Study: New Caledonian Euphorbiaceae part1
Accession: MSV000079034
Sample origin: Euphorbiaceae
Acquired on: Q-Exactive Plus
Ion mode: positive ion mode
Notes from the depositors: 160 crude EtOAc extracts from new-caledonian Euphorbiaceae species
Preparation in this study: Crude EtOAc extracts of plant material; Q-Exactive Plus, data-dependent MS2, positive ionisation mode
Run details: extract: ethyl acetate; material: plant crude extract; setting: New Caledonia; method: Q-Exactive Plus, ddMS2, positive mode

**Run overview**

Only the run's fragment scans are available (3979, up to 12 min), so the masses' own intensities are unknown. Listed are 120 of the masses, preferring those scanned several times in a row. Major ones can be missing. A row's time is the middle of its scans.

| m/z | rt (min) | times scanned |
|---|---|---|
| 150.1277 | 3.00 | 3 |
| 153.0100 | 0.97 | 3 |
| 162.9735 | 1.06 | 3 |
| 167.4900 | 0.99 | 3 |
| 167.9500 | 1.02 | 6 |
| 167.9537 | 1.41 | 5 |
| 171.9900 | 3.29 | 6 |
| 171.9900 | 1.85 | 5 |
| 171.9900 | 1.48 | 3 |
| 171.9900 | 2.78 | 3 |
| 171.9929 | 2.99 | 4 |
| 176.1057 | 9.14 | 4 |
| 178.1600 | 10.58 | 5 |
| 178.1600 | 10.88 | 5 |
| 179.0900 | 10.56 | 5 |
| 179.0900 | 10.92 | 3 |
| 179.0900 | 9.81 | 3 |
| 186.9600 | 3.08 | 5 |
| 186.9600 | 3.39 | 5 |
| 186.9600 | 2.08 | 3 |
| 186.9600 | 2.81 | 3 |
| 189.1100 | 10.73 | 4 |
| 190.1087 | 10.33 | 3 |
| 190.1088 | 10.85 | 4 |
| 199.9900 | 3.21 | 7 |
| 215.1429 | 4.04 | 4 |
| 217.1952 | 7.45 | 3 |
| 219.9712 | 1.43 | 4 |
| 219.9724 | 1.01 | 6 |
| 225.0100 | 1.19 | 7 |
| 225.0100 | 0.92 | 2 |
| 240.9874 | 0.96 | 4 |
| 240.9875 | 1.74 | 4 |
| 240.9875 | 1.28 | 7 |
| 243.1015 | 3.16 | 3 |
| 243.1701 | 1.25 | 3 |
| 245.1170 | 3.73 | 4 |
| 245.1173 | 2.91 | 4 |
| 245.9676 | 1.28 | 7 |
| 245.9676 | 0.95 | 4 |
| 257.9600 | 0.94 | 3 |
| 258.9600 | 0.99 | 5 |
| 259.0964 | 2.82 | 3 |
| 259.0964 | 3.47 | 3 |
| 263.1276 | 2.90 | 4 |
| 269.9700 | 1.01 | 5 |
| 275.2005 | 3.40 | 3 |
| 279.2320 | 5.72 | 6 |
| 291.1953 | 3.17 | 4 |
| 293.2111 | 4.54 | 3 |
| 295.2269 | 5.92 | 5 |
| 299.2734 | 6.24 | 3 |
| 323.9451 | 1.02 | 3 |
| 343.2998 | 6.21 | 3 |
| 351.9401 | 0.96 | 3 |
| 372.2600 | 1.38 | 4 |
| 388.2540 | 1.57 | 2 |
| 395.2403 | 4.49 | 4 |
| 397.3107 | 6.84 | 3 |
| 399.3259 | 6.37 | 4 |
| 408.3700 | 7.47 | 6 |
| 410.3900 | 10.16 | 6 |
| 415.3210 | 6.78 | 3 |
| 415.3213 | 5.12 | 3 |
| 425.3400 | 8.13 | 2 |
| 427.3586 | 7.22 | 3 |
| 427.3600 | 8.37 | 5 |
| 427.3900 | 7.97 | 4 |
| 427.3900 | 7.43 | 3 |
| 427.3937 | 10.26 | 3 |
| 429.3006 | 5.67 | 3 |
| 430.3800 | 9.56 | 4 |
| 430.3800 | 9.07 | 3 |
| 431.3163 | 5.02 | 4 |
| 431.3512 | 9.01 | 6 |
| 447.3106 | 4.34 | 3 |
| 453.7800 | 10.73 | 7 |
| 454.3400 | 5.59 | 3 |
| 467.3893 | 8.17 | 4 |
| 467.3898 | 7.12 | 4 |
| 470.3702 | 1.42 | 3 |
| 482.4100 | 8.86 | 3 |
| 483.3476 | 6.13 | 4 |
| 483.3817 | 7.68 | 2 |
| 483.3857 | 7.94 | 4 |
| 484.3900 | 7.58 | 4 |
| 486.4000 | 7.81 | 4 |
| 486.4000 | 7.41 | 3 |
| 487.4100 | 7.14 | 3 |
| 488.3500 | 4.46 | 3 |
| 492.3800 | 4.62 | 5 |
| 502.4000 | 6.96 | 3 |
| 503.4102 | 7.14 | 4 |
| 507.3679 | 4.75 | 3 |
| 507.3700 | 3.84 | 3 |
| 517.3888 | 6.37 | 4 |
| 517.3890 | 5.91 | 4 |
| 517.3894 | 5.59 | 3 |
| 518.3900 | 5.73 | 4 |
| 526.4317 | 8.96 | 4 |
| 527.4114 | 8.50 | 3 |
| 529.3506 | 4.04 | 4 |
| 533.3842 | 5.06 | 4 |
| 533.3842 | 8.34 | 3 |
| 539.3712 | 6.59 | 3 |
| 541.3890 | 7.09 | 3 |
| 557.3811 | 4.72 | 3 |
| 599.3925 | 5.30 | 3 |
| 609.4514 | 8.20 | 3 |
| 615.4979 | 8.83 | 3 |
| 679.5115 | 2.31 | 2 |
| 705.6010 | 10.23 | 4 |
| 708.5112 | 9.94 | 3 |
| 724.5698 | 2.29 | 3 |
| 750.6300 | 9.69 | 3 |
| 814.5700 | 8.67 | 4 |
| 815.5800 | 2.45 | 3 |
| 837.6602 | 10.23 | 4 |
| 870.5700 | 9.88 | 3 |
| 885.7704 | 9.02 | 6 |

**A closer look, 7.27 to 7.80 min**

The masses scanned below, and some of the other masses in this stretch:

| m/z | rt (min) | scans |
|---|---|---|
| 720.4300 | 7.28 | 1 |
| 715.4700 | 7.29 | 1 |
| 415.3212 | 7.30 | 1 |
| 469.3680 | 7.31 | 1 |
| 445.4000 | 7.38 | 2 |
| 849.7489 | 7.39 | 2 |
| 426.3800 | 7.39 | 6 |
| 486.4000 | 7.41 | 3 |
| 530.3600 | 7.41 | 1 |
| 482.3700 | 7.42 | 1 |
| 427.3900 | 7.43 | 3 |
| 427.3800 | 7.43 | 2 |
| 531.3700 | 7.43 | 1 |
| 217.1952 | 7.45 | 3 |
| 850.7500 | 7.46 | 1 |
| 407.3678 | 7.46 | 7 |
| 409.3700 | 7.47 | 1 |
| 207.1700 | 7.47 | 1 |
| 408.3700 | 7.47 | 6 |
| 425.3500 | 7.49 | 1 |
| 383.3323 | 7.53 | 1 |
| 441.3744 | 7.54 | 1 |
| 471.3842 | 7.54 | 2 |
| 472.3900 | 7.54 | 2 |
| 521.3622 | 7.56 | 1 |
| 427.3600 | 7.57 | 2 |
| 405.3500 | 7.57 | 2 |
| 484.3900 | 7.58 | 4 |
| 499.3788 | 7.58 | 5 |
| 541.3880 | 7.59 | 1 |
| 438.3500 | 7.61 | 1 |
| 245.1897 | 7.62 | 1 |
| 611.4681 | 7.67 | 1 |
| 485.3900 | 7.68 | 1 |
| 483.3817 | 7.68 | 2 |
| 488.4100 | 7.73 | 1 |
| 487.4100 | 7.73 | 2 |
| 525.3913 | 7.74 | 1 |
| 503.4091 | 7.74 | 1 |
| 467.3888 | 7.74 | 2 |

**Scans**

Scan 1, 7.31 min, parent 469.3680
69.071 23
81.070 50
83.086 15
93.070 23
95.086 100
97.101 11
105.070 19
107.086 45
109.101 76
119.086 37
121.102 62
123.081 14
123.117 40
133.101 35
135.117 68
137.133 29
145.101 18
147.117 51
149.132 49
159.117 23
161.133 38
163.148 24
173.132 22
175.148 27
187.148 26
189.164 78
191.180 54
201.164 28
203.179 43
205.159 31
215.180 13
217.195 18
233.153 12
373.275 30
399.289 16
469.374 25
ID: Level 3: C31H48O3 | [M+H]+ | methyl betulonate or isomer | C=C(C)C1CCC2(C(=O)OC)CCC3(C)C(CCC4C5(C)CCC(=O)C(C)(C)C5CCC43C)C12. Compound class: Prenol lipids.
Annotated peaks: 69.071 C5H9+; 81.070 C6H9+; 83.086 C6H11+; 93.070 C7H9+; 95.086 C7H11+; 105.070 C8H9+; 107.086 C8H11+; 109.101 C8H13+; 119.086 C9H11+; 137.133 C10H17+; 163.148 C12H19+; 191.180 C14H23+; 201.164 C15H21+; 203.179 C15H23+; 215.180 C16H23+

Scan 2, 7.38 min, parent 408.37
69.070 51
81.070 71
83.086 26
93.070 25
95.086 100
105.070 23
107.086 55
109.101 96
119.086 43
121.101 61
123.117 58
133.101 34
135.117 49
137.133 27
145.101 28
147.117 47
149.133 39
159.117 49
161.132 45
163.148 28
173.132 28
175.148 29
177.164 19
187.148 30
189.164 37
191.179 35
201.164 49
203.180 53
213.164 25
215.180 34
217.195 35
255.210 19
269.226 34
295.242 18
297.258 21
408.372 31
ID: Best ion formula, uncertain: C30H47+. What was isolated is the M+1 isotope of that ion. Confidence 0.70.

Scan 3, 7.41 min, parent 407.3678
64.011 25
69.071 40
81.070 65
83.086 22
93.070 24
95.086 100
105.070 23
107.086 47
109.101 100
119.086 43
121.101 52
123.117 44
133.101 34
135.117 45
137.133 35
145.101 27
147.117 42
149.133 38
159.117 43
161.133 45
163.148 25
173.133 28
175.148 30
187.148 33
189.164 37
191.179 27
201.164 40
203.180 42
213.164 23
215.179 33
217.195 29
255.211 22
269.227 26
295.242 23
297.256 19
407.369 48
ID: Fragments with one fitting formula: 163.148 C12H19+, 137.133 C10H17+, 119.086 C9H11+, 109.101 C8H13+, 107.086 C8H11+, 105.070 C8H9+, 95.086 C7H11+, 93.070 C7H9+, 83.086 C6H11+, 81.070 C6H9+, 69.071 C5H9+.

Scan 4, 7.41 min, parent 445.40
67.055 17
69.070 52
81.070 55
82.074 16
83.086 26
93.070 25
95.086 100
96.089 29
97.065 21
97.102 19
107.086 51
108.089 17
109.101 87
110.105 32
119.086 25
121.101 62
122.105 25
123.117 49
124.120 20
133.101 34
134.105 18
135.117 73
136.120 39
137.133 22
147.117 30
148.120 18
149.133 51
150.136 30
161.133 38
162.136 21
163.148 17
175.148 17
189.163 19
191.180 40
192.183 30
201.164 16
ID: Fragments with one fitting formula: 163.148 C12H19+, 137.133 C10H17+, 119.086 C9H11+, 109.101 C8H13+, 107.086 C8H11+, 97.102 C7H13+, 97.065 C6H9O+, 95.086 C7H11+, 93.070 C7H9+, 83.086 C6H11+, 81.070 C6H9+, 69.070 C5H9+, 67.055 C5H7+.

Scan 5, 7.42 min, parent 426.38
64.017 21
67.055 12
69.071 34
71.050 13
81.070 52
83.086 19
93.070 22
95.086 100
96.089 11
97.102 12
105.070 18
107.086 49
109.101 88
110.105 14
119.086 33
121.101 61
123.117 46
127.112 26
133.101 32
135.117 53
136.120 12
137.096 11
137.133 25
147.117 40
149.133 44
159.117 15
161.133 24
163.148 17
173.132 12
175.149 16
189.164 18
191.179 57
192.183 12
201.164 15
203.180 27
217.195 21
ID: Fragments with one fitting formula: 163.148 C12H19+, 137.133 C10H17+, 127.112 C8H15O+, 119.086 C9H11+, 109.101 C8H13+, 107.086 C8H11+, 105.070 C8H9+, 97.102 C7H13+, 95.086 C7H11+, 93.070 C7H9+, 83.086 C6H11+, 81.070 C6H9+, 71.050 C4H7O+, 69.071 C5H9+, 67.055 C5H7+.

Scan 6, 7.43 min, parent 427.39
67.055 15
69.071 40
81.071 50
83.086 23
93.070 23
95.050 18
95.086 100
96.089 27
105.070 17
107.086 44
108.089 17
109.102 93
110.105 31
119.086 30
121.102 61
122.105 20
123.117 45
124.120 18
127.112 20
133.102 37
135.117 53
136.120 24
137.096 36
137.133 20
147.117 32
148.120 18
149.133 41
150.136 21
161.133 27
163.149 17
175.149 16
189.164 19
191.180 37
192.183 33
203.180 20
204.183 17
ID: Fragments with one fitting formula: 163.149 C12H19+, 137.133 C10H17+, 137.096 C9H13O+, 127.112 C8H15O+, 119.086 C9H11+, 109.102 C8H13+, 107.086 C8H11+, 105.070 C8H9+, 95.086 C7H11+, 95.050 C6H7O+, 93.070 C7H9+, 83.086 C6H11+, 81.071 C6H9+, 69.071 C5H9+, 67.055 C5H7+.

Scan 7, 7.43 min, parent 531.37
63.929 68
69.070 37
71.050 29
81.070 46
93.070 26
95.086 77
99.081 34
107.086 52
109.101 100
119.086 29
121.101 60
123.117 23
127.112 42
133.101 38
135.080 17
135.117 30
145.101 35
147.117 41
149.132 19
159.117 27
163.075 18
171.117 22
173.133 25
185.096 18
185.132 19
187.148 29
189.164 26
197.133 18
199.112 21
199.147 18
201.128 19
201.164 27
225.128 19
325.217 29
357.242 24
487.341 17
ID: Fragments with one fitting formula: 171.117 C13H15+, 119.086 C9H11+, 109.101 C8H13+, 107.086 C8H11+, 99.081 C6H11O+, 95.086 C7H11+, 93.070 C7H9+, 81.070 C6H9+, 71.050 C4H7O+, 69.070 C5H9+.

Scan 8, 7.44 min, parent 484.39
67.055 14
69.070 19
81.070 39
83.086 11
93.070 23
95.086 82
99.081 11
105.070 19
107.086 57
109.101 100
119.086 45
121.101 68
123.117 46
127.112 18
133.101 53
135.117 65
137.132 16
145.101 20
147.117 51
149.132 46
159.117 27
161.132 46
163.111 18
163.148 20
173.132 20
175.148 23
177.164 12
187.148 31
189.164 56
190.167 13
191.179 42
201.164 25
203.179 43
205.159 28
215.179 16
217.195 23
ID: Fragments with one fitting formula: 163.148 C12H19+, 137.132 C10H17+, 127.112 C8H15O+, 119.086 C9H11+, 109.101 C8H13+, 107.086 C8H11+, 105.070 C8H9+, 99.081 C6H11O+, 95.086 C7H11+, 93.070 C7H9+, 83.086 C6H11+, 81.070 C6H9+, 69.070 C5H9+, 67.055 C5H7+.

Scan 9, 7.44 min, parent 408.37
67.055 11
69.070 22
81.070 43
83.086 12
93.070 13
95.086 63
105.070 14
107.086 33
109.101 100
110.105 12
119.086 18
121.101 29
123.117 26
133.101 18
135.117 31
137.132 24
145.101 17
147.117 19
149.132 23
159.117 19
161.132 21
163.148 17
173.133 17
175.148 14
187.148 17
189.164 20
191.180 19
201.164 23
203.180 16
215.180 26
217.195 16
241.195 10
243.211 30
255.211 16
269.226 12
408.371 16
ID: Best ion formula, uncertain: C30H47+. What was isolated is the M+1 isotope of that ion. Confidence 0.82.

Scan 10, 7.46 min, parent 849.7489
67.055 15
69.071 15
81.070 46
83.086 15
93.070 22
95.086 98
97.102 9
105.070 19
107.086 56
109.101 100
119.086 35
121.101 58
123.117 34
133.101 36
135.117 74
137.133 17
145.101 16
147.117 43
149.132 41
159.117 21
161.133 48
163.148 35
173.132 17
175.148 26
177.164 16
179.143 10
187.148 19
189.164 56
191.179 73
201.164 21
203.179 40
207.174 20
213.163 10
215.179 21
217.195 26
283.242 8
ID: Fragments with one fitting formula: 163.148 C12H19+, 137.133 C10H17+, 119.086 C9H11+, 109.101 C8H13+, 107.086 C8H11+, 105.070 C8H9+, 97.102 C7H13+, 95.086 C7H11+, 93.070 C7H9+, 83.086 C6H11+, 81.070 C6H9+, 69.071 C5H9+, 67.055 C5H7+.

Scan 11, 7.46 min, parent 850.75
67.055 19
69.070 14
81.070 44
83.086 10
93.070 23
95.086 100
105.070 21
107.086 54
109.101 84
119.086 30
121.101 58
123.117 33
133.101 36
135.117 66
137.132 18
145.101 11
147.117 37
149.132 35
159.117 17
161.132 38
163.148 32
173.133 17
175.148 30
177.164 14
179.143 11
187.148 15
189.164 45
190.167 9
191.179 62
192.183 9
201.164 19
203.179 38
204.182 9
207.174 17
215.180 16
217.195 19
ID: Fragments with one fitting formula: 163.148 C12H19+, 137.132 C10H17+, 119.086 C9H11+, 109.101 C8H13+, 107.086 C8H11+, 105.070 C8H9+, 95.086 C7H11+, 93.070 C7H9+, 83.086 C6H11+, 81.070 C6H9+, 69.070 C5H9+, 67.055 C5H7+.

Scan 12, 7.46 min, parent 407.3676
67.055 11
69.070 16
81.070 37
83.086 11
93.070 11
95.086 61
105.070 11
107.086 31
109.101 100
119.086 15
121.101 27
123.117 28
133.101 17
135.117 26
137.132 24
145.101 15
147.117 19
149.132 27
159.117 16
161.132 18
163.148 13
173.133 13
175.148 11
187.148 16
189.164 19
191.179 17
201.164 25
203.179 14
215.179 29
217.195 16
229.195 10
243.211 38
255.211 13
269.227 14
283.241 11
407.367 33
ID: Fragments with one fitting formula: 163.148 C12H19+, 137.132 C10H17+, 119.086 C9H11+, 109.101 C8H13+, 107.086 C8H11+, 105.070 C8H9+, 95.086 C7H11+, 93.070 C7H9+, 83.086 C6H11+, 81.070 C6H9+, 69.070 C5H9+, 67.055 C5H7+.

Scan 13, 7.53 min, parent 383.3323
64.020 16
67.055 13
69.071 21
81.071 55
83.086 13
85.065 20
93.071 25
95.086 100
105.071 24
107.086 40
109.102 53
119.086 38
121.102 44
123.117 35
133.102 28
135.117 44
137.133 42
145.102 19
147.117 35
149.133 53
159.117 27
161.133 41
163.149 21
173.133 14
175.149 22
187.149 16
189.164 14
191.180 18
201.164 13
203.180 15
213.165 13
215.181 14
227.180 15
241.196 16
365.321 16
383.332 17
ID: Putatively 24-oxocholesterol (LMST01010133) (C27H44O2, [M+H-H2O]+): CC(C)C(=O)CCC(C)C1CCC2C3CC=C4CC(O)CCC4(C)C3CCC12C. Belongs to Lipids and lipid-like molecules / Steroids and steroid derivatives.
Annotated peaks: 67.055 C5H7+; 69.071 C5H9+; 81.071 C6H9+; 83.086 C6H11+; 93.071 C7H9+; 95.086 C7H11+; 105.071 C8H9+; 107.086 C8H11+; 109.102 C8H13+; 119.086 C9H11+; 137.133 C10H17+; 163.149 C12H19+; 201.164 C15H21+ (C12H22O lost); 203.180 C15H23+ (C12H20O lost); 213.165 C16H21+ (C11H22O lost); 215.181 C16H23+ (C11H20O lost); 365.321 C27H41+ (H2O lost); 383.332 precursor

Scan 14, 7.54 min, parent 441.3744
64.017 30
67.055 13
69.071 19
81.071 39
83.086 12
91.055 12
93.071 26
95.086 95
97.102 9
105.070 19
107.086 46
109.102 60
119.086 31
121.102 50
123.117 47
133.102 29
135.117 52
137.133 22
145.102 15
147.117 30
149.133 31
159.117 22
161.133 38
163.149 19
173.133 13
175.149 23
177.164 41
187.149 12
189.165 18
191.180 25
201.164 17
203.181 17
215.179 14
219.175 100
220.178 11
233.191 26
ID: Tentative: 22-Hydoxy-2-hopen-1-one (C30H48O2, [M+H]+), C12CCC3C4(C)C(=O)C=CC(C)(C)C4CCC3(C)C1(C)CCC1C(C(C)(C)O)CCC12C, or a close isomer.
Annotated peaks: 67.055 C5H7+; 69.071 C5H9+; 81.071 C6H9+; 83.086 C6H11+; 93.071 C7H9+; 95.086 C7H11+; 105.070 C8H9+; 107.086 C8H11+; 109.102 C8H13+; 119.086 C9H11+; 137.133 C10H17+; 163.149 C12H19+; 177.164 C13H21+; 191.180 C14H23+; 201.164 C15H21+; 203.181 C15H23+; 215.179 C16H23+; 219.175 C15H23O+; 233.191 C16H25O+

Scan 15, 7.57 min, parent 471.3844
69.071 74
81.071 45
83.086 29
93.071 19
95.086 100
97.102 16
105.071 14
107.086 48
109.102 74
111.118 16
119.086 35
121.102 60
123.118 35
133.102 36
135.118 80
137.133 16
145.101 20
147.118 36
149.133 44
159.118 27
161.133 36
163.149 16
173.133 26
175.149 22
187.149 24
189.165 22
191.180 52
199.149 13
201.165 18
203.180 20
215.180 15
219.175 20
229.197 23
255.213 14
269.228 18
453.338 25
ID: Level 3: C31H50O3 | [M+H]+ | Eburicoic acid or isomer | C=C(CCC(C(=O)O)C1CCC2(C)C3=C(CCC12C)C1(C)CCC(O)C(C)(C)C1CC3)C(C)C. (Lipids and lipid-like molecules / Prenol lipids).
Annotated peaks: 69.071 C5H9+; 81.071 C6H9+; 83.086 C6H11+; 93.071 C7H9+; 95.086 C7H11+; 97.102 C7H13+; 105.071 C8H9+; 107.086 C8H11+; 109.102 C8H13+; 119.086 C9H11+; 199.149 C15H19+; 215.180 C16H23+

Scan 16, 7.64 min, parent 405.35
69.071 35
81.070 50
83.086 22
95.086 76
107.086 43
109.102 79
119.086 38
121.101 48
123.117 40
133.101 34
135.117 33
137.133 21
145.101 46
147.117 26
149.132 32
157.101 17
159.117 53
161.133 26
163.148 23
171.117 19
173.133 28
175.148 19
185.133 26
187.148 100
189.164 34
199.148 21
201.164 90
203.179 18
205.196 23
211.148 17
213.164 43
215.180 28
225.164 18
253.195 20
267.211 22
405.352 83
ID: Fragments with one fitting formula: 171.117 C13H15+, 163.148 C12H19+, 157.101 C12H13+, 137.133 C10H17+, 119.086 C9H11+, 109.102 C8H13+, 107.086 C8H11+, 95.086 C7H11+, 83.086 C6H11+, 81.070 C6H9+, 69.071 C5H9+.

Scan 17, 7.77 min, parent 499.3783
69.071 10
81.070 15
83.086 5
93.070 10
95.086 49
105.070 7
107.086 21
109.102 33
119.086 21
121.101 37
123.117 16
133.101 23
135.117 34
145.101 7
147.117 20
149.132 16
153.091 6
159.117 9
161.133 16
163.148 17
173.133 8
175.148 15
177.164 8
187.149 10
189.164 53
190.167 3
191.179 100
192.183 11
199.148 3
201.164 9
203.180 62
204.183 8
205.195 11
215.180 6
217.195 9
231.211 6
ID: Level 3: C32H50O4 | [M+H]+ | Ursolic acid 3-acetate or isomer | CC(=O)OC1CCC2(C)C(CCC3(C)C2CC=C2C4C(C)C(C)CCC4(C(=O)O)CCC23C)C1(C)C Ambiguous: Oleanolic acid 3-acetate (CC(=O)OC1CCC2(C)C(CCC3(C)C2CC=C2C4CC(C)(C)CCC4(C(=O)O)CCC23C)C1(C)C) fits too. Compound class: Lipids and lipid-like molecules / Prenol lipids.
Annotated peaks: 69.071 C5H9+; 81.070 C6H9+; 83.086 C6H11+; 93.070 C7H9+; 95.086 C7H11+; 105.070 C8H9+; 107.086 C8H11+; 109.102 C8H13+; 119.086 C9H11+; 153.091 C9H13O2+; 163.148 C12H19+; 177.164 C13H21+; 191.179 C14H23+; 201.164 C15H21+; 203.180 C15H23+; 205.195 C15H25+; 217.195 C16H25+; 231.211 C17H27+

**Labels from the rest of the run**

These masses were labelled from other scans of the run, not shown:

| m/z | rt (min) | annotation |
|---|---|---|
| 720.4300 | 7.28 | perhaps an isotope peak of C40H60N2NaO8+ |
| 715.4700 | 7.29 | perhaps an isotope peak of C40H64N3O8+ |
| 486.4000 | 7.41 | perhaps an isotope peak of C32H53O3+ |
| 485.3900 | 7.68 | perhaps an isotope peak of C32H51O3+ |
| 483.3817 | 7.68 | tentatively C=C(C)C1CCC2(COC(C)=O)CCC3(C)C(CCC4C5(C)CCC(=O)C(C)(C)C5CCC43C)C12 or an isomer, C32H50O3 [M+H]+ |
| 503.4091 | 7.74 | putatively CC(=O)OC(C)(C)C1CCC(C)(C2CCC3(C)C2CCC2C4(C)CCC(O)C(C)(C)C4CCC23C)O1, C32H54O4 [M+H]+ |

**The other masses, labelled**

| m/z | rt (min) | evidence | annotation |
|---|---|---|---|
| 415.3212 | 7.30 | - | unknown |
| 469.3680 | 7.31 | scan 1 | tentatively methyl betulonate or an isomer, C31H48O3 [M+H]+ |
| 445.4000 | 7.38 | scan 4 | unknown |
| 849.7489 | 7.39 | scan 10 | unknown |
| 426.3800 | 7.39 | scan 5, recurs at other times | unknown (perhaps background, or a peak's tail) |
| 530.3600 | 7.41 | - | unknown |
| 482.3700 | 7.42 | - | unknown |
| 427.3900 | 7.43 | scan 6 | unknown |
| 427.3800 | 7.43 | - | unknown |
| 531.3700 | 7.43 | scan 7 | unknown |
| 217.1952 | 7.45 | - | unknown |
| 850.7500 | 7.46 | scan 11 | unknown |
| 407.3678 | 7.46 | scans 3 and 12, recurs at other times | unknown (perhaps background, or a peak's tail) |
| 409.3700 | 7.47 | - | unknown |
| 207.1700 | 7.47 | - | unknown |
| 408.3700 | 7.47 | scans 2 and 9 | perhaps an isotope peak of C30H47+ |
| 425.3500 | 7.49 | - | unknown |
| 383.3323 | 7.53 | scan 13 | putatively 24-oxocholesterol (LMST01010133), C27H44O2 [M+H-H2O]+ |
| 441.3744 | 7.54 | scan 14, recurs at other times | tentatively 22-Hydoxy-2-hopen-1-one or an isomer, C30H48O2 [M+H]+ (perhaps background, or a peak's tail) |
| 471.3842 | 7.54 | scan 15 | tentatively Eburicoic acid or an isomer, C31H50O3 [M+H]+ |
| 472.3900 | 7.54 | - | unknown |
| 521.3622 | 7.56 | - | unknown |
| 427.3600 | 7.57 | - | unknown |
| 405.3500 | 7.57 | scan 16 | unknown |
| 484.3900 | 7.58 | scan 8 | unknown |
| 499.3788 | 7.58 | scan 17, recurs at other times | tentatively Ursolic acid 3-acetate or an isomer, C32H50O4 [M+H]+ (perhaps background, or a peak's tail) |
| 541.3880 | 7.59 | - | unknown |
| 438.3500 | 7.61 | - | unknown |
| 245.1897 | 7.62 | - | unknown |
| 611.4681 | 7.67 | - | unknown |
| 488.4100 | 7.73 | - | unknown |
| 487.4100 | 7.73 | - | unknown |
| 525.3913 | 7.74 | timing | probably [M+Na]+ of the molecule that gives 503.4091 (C32H54O4) |
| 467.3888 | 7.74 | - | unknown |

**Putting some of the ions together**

- At 7.74 min, 2 masses probably come from one molecule, putatively CC(=O)OC(C)(C)C1CCC(C)(C2CCC3(C)C2CCC2C4(C)CCC(O)C(C)(C)C4CCC23C)O1 (C32H54O4): 503.4091 [M+H]+ and 525.3913 [M+Na]+.